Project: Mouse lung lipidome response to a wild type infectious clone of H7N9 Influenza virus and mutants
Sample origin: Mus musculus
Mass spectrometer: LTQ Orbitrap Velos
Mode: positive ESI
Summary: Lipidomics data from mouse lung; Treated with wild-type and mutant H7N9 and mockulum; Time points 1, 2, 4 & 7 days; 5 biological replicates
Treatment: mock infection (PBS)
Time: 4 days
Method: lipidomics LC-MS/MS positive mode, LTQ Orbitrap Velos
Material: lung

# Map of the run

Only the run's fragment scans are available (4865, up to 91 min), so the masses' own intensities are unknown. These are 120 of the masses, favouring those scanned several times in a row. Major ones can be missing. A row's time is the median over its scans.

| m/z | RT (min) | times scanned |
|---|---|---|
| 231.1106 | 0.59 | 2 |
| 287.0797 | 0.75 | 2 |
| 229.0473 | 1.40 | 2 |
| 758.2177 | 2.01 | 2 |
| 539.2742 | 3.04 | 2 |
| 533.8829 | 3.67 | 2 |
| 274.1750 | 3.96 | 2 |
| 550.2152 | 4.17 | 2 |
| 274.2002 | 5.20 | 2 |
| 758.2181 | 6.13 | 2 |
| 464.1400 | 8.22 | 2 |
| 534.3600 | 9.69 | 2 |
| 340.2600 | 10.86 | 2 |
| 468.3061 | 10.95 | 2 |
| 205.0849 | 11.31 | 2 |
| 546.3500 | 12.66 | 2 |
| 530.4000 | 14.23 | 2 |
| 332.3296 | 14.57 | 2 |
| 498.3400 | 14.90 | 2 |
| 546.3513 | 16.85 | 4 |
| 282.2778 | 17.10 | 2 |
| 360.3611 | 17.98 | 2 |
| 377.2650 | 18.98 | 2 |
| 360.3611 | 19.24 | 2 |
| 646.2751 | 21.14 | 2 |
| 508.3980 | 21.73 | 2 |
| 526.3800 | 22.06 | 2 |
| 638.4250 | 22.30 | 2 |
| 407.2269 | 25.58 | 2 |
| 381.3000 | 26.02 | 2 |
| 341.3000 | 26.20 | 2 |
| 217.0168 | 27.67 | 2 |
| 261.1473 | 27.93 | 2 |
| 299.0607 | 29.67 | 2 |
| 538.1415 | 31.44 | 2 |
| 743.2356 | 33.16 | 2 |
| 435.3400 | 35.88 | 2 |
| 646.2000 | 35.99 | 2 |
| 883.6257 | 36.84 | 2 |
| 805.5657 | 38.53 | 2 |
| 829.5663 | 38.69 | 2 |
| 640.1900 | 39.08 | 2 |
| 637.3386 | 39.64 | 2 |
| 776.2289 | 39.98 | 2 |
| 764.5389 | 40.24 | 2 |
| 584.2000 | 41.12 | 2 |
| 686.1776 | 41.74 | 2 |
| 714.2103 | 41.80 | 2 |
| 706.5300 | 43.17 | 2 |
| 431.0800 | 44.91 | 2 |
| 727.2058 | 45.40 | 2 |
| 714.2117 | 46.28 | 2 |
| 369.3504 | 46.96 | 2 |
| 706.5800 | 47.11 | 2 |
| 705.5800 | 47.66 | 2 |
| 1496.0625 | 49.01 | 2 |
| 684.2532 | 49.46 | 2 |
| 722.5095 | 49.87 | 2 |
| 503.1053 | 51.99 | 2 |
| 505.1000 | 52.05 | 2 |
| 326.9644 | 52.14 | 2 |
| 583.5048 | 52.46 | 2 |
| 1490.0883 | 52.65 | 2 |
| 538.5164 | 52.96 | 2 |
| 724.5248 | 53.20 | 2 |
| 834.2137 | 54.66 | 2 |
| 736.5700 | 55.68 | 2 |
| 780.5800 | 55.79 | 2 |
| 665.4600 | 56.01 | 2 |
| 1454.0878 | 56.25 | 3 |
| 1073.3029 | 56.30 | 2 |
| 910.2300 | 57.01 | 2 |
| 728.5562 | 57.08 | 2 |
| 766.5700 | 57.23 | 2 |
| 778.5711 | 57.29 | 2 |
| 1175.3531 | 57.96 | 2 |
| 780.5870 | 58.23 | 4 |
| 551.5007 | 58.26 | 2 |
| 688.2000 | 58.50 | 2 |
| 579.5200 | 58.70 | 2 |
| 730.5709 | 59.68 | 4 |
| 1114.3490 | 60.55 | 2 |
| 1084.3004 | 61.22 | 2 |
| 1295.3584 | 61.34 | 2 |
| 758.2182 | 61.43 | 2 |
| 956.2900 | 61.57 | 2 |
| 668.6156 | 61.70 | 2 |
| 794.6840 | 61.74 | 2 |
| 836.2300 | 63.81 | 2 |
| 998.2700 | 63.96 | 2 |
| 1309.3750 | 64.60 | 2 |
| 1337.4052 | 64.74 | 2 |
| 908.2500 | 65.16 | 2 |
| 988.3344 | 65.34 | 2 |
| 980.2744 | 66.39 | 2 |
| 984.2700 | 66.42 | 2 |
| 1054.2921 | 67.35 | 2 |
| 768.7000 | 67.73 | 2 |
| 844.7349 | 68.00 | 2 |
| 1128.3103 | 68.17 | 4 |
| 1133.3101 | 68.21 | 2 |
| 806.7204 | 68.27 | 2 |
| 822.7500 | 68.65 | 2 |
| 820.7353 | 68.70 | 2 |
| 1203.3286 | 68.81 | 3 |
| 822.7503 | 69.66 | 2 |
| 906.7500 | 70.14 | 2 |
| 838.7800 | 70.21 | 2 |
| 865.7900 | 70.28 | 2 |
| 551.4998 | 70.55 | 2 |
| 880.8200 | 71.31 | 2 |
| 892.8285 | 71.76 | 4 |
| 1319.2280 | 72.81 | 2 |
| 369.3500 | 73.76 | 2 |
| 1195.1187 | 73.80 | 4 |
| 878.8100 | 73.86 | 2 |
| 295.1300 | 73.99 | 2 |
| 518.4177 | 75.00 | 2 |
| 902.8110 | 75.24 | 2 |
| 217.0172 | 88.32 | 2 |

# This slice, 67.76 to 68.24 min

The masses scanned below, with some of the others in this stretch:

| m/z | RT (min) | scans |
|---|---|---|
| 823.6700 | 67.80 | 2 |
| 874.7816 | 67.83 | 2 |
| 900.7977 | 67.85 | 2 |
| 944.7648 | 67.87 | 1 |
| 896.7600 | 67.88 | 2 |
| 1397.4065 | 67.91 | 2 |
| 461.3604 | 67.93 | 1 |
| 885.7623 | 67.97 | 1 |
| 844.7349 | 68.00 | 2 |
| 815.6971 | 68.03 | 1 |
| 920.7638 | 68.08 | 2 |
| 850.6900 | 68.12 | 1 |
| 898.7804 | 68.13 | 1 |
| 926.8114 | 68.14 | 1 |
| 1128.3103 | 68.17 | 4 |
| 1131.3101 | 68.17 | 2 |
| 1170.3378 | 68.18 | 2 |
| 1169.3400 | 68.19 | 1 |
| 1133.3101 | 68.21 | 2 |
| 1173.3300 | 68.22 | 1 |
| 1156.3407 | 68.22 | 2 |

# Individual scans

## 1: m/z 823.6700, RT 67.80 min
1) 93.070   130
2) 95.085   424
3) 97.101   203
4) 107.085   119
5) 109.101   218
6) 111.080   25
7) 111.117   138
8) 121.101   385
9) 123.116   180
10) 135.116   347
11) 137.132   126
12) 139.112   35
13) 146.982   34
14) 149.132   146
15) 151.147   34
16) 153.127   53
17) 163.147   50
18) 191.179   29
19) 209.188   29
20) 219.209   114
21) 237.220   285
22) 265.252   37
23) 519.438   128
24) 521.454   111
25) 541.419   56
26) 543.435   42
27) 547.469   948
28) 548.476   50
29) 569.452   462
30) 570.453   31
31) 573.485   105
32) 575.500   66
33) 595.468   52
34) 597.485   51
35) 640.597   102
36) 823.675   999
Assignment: Best ion formula, uncertain: C51H92NaO6+.
Peak formulas, by exact mass: 93.070 C7H9+; 95.085 C7H11+; 97.101 C7H13+; 107.085 C8H11+; 109.101 C8H13+; 111.117 C8H15+; 121.101 C9H13+; 123.116 C9H15+; 135.116 C10H15+; 137.132 C10H17+; 149.132 C11H17+; 153.127 C10H17O+; 163.147 C12H19+; 219.209 C16H27+; 237.220 C16H29O+; 541.419 C33H58NaO4+; 543.435 C33H60NaO4+; 569.452 C35H62NaO4+; 595.468 C37H64NaO4+; 823.675 C51H92NaO6+ (precursor)

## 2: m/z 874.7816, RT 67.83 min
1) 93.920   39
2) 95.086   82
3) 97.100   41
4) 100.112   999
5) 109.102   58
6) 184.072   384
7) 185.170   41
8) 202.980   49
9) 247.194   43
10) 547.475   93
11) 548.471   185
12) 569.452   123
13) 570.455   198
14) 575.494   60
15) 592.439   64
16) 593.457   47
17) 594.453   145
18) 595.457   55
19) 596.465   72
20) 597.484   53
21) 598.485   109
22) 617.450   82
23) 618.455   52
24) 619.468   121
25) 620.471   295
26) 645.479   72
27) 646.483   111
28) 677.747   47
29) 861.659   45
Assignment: Low-mass fragments fit 100.112 C6H14N+, 95.086 C7H11+.

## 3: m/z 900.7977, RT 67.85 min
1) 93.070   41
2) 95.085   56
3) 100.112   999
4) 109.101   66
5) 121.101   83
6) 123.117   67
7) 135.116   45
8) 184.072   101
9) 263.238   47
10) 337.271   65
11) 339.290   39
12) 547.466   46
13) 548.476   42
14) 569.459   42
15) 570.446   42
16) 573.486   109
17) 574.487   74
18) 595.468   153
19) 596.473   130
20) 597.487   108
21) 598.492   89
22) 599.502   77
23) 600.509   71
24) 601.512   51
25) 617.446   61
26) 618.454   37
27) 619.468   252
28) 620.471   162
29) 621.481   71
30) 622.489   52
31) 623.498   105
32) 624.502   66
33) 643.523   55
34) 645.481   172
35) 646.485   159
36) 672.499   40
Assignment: Best ion formula, uncertain: C57H106NO6+.

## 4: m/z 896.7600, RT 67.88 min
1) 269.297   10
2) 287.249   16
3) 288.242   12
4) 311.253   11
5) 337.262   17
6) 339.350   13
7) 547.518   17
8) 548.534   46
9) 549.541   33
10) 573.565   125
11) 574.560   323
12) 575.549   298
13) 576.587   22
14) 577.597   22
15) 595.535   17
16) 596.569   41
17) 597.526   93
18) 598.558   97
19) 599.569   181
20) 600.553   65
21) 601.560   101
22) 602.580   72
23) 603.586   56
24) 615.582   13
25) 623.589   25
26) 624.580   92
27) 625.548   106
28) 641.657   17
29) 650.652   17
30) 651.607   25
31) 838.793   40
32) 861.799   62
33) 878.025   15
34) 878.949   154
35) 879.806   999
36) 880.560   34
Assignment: Best ion formula, uncertain: C55H103NNaO6+. This ion alone may not settle the call. Much of the strong signal is not assigned to this ion.

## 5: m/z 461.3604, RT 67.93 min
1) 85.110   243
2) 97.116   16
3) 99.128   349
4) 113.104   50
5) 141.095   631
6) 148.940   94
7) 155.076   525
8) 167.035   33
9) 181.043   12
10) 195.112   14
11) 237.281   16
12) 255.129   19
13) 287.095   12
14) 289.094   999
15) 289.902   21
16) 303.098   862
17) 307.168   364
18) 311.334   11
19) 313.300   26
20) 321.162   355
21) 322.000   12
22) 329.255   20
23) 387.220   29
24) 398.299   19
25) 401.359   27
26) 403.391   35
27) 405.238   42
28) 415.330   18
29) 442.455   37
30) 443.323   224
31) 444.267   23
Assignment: The ion is C29H49O4+. This scan alone may not settle the call. Much of the strong signal is not assigned to this ion.

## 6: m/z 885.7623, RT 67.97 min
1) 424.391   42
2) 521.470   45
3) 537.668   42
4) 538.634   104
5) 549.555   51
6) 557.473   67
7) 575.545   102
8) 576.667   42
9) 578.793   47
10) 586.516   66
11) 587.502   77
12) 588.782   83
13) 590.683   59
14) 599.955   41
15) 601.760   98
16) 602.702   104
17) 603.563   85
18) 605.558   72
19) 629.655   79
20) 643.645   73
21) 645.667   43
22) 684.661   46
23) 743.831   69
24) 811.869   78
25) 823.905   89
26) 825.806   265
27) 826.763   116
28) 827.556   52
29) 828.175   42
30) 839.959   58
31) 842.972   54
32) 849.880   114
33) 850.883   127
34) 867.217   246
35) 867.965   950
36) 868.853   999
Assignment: The ion is C55H101N2O6+. This ion alone may not settle the call. Much of the strong signal is not assigned to this ion.

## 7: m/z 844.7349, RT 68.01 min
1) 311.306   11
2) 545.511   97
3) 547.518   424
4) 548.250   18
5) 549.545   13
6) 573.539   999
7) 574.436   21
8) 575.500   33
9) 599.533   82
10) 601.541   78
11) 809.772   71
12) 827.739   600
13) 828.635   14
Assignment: The ion is C53H98NO6+. This scan alone may not settle the call.

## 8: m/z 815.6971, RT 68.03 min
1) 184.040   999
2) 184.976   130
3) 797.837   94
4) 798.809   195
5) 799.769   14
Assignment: Likely the lipid SM 42:1;O2 (C47H96N2O6P, [M]+). (p = 0.78)

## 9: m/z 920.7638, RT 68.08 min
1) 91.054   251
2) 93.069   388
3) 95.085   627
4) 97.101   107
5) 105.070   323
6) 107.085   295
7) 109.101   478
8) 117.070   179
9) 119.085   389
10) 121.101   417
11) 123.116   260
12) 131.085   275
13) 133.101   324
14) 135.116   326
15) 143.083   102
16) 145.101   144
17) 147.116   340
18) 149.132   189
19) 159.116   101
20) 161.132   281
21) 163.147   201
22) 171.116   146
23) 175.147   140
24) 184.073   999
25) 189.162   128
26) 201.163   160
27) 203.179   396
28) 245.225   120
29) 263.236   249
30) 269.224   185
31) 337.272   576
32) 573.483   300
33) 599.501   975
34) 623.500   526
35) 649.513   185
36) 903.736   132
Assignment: triacylglycerol; TG 56:8; C59H98O6; [M+NH4]+.
Peak formulas, by exact mass: 91.054 C7H7+; 93.069 C7H9+; 95.085 C7H11+; 97.101 C7H13+; 105.070 C8H9+; 107.085 C8H11+; 109.101 C8H13+; 117.070 C9H9+; 119.085 C9H11+; 121.101 C9H13+; 123.116 C9H15+; 131.085 C10H11+; 133.101 C10H13+; 135.116 C10H15+; 145.101 C11H13+; 147.116 C11H15+; 149.132 C11H17+; 159.116 C12H15+; 161.132 C12H17+; 163.147 C12H19+; 171.116 C13H15+; 175.147 C13H19+; 201.163 C15H21+; 203.179 C15H23+; 245.225 C18H29+; 263.236 C18H31O+; 337.272 C21H37O3+; 599.501 C39H67O4+; 623.500 C41H67O4+

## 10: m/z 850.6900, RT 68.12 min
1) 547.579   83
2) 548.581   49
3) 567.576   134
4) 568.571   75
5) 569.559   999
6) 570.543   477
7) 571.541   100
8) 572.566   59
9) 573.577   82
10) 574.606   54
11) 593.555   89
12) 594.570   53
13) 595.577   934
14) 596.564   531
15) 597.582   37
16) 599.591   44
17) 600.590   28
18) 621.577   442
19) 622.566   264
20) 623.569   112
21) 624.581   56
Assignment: Best ion formula, uncertain: C53H94NaO6+. The selected precursor is its M+1 isotope peak.

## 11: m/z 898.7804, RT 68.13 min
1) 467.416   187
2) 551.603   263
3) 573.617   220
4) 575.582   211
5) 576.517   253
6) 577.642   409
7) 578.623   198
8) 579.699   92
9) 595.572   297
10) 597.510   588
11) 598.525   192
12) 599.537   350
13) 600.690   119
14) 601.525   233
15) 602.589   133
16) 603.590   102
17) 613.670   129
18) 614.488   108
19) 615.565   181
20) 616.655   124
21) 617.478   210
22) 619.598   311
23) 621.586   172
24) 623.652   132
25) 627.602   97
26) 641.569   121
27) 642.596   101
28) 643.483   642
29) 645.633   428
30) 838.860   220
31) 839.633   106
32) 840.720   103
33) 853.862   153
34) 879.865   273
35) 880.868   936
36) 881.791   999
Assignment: Best ion formula, uncertain: C57H104NO6+.

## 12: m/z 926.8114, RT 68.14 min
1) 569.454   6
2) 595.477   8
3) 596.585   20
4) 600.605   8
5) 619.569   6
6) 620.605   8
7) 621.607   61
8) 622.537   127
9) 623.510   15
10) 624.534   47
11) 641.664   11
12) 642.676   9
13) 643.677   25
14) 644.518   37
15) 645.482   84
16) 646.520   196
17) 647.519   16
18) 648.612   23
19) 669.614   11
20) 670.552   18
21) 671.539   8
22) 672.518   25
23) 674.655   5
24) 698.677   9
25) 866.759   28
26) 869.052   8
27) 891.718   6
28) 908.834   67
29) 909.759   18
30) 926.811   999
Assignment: Best ion formula, uncertain: C59H108NO6+.

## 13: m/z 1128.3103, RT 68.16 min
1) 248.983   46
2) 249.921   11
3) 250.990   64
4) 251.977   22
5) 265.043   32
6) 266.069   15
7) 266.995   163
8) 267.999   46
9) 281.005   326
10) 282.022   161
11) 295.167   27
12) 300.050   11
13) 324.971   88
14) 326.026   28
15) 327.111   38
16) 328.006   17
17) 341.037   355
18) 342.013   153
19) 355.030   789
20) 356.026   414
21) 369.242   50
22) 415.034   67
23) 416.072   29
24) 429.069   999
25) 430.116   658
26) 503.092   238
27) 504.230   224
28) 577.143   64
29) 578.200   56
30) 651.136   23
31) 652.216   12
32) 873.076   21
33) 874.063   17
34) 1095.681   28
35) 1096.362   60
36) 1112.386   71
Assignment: Likely siloxane background ion. This scan alone may not settle the call. (p = 0.93)

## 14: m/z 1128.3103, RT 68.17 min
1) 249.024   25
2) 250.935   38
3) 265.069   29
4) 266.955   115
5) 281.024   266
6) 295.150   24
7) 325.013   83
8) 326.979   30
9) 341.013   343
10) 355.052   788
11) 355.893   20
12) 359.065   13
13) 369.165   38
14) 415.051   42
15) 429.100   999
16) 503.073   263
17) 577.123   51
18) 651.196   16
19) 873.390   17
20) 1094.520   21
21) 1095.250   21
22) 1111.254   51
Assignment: Likely siloxane background ion. This scan alone may not settle the call. (p = 0.93)

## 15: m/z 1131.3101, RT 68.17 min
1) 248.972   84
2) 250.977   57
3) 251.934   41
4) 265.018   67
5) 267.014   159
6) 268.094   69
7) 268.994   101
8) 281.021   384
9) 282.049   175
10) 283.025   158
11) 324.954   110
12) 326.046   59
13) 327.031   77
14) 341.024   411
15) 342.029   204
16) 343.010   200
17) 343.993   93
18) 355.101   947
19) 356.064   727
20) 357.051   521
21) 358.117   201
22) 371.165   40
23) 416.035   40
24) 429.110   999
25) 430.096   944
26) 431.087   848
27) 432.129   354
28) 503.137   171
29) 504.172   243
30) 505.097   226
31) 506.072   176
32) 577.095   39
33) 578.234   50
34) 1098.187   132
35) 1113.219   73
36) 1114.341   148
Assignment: Likely siloxane background ion. This scan alone may not settle the call. (p = 0.93)

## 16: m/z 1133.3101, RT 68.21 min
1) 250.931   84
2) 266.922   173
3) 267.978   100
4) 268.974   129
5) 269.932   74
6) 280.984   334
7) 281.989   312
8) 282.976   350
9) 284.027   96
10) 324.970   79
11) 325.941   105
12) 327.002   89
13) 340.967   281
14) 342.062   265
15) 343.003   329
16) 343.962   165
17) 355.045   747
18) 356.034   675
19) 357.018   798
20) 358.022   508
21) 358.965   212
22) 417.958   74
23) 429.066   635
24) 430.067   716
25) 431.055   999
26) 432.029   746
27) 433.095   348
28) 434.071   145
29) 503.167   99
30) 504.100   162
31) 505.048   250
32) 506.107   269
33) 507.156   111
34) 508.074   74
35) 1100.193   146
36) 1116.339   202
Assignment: Likely siloxane background ion. This scan alone may not settle the call. (p = 0.93)

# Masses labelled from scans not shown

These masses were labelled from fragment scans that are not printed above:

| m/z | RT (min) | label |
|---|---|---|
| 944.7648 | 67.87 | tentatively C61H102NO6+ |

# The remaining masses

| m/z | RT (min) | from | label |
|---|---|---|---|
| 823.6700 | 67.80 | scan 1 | tentatively C51H92NaO6+ |
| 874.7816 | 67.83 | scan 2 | unlabelled |
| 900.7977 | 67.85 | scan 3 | tentatively C57H106NO6+ |
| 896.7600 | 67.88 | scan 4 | tentatively C55H103NNaO6+ (the spectrum may be mixed) |
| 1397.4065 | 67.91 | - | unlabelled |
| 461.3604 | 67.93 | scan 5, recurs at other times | probably C29H49O4+ (the spectrum may be mixed) (perhaps background, or a peak's tail) |
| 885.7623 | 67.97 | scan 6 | probably C55H101N2O6+ (the spectrum may be mixed) |
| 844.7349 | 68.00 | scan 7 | probably C53H98NO6+ |
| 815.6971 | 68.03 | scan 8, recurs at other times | likely SM 42:1;O2, C47H96N2O6P [M]+ (perhaps background, or a peak's tail) |
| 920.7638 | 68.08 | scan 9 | TG 56:8, C59H98O6 [M+NH4]+ |
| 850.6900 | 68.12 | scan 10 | perhaps an isotope peak of C53H94NaO6+ |
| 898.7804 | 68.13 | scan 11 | tentatively C57H104NO6+ |
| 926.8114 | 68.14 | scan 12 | tentatively C59H108NO6+ |
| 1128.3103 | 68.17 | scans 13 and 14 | probably a siloxane background ion |
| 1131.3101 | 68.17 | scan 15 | probably a siloxane background ion |
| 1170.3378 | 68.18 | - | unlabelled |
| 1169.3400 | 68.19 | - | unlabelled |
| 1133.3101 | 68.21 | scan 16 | probably a siloxane background ion |
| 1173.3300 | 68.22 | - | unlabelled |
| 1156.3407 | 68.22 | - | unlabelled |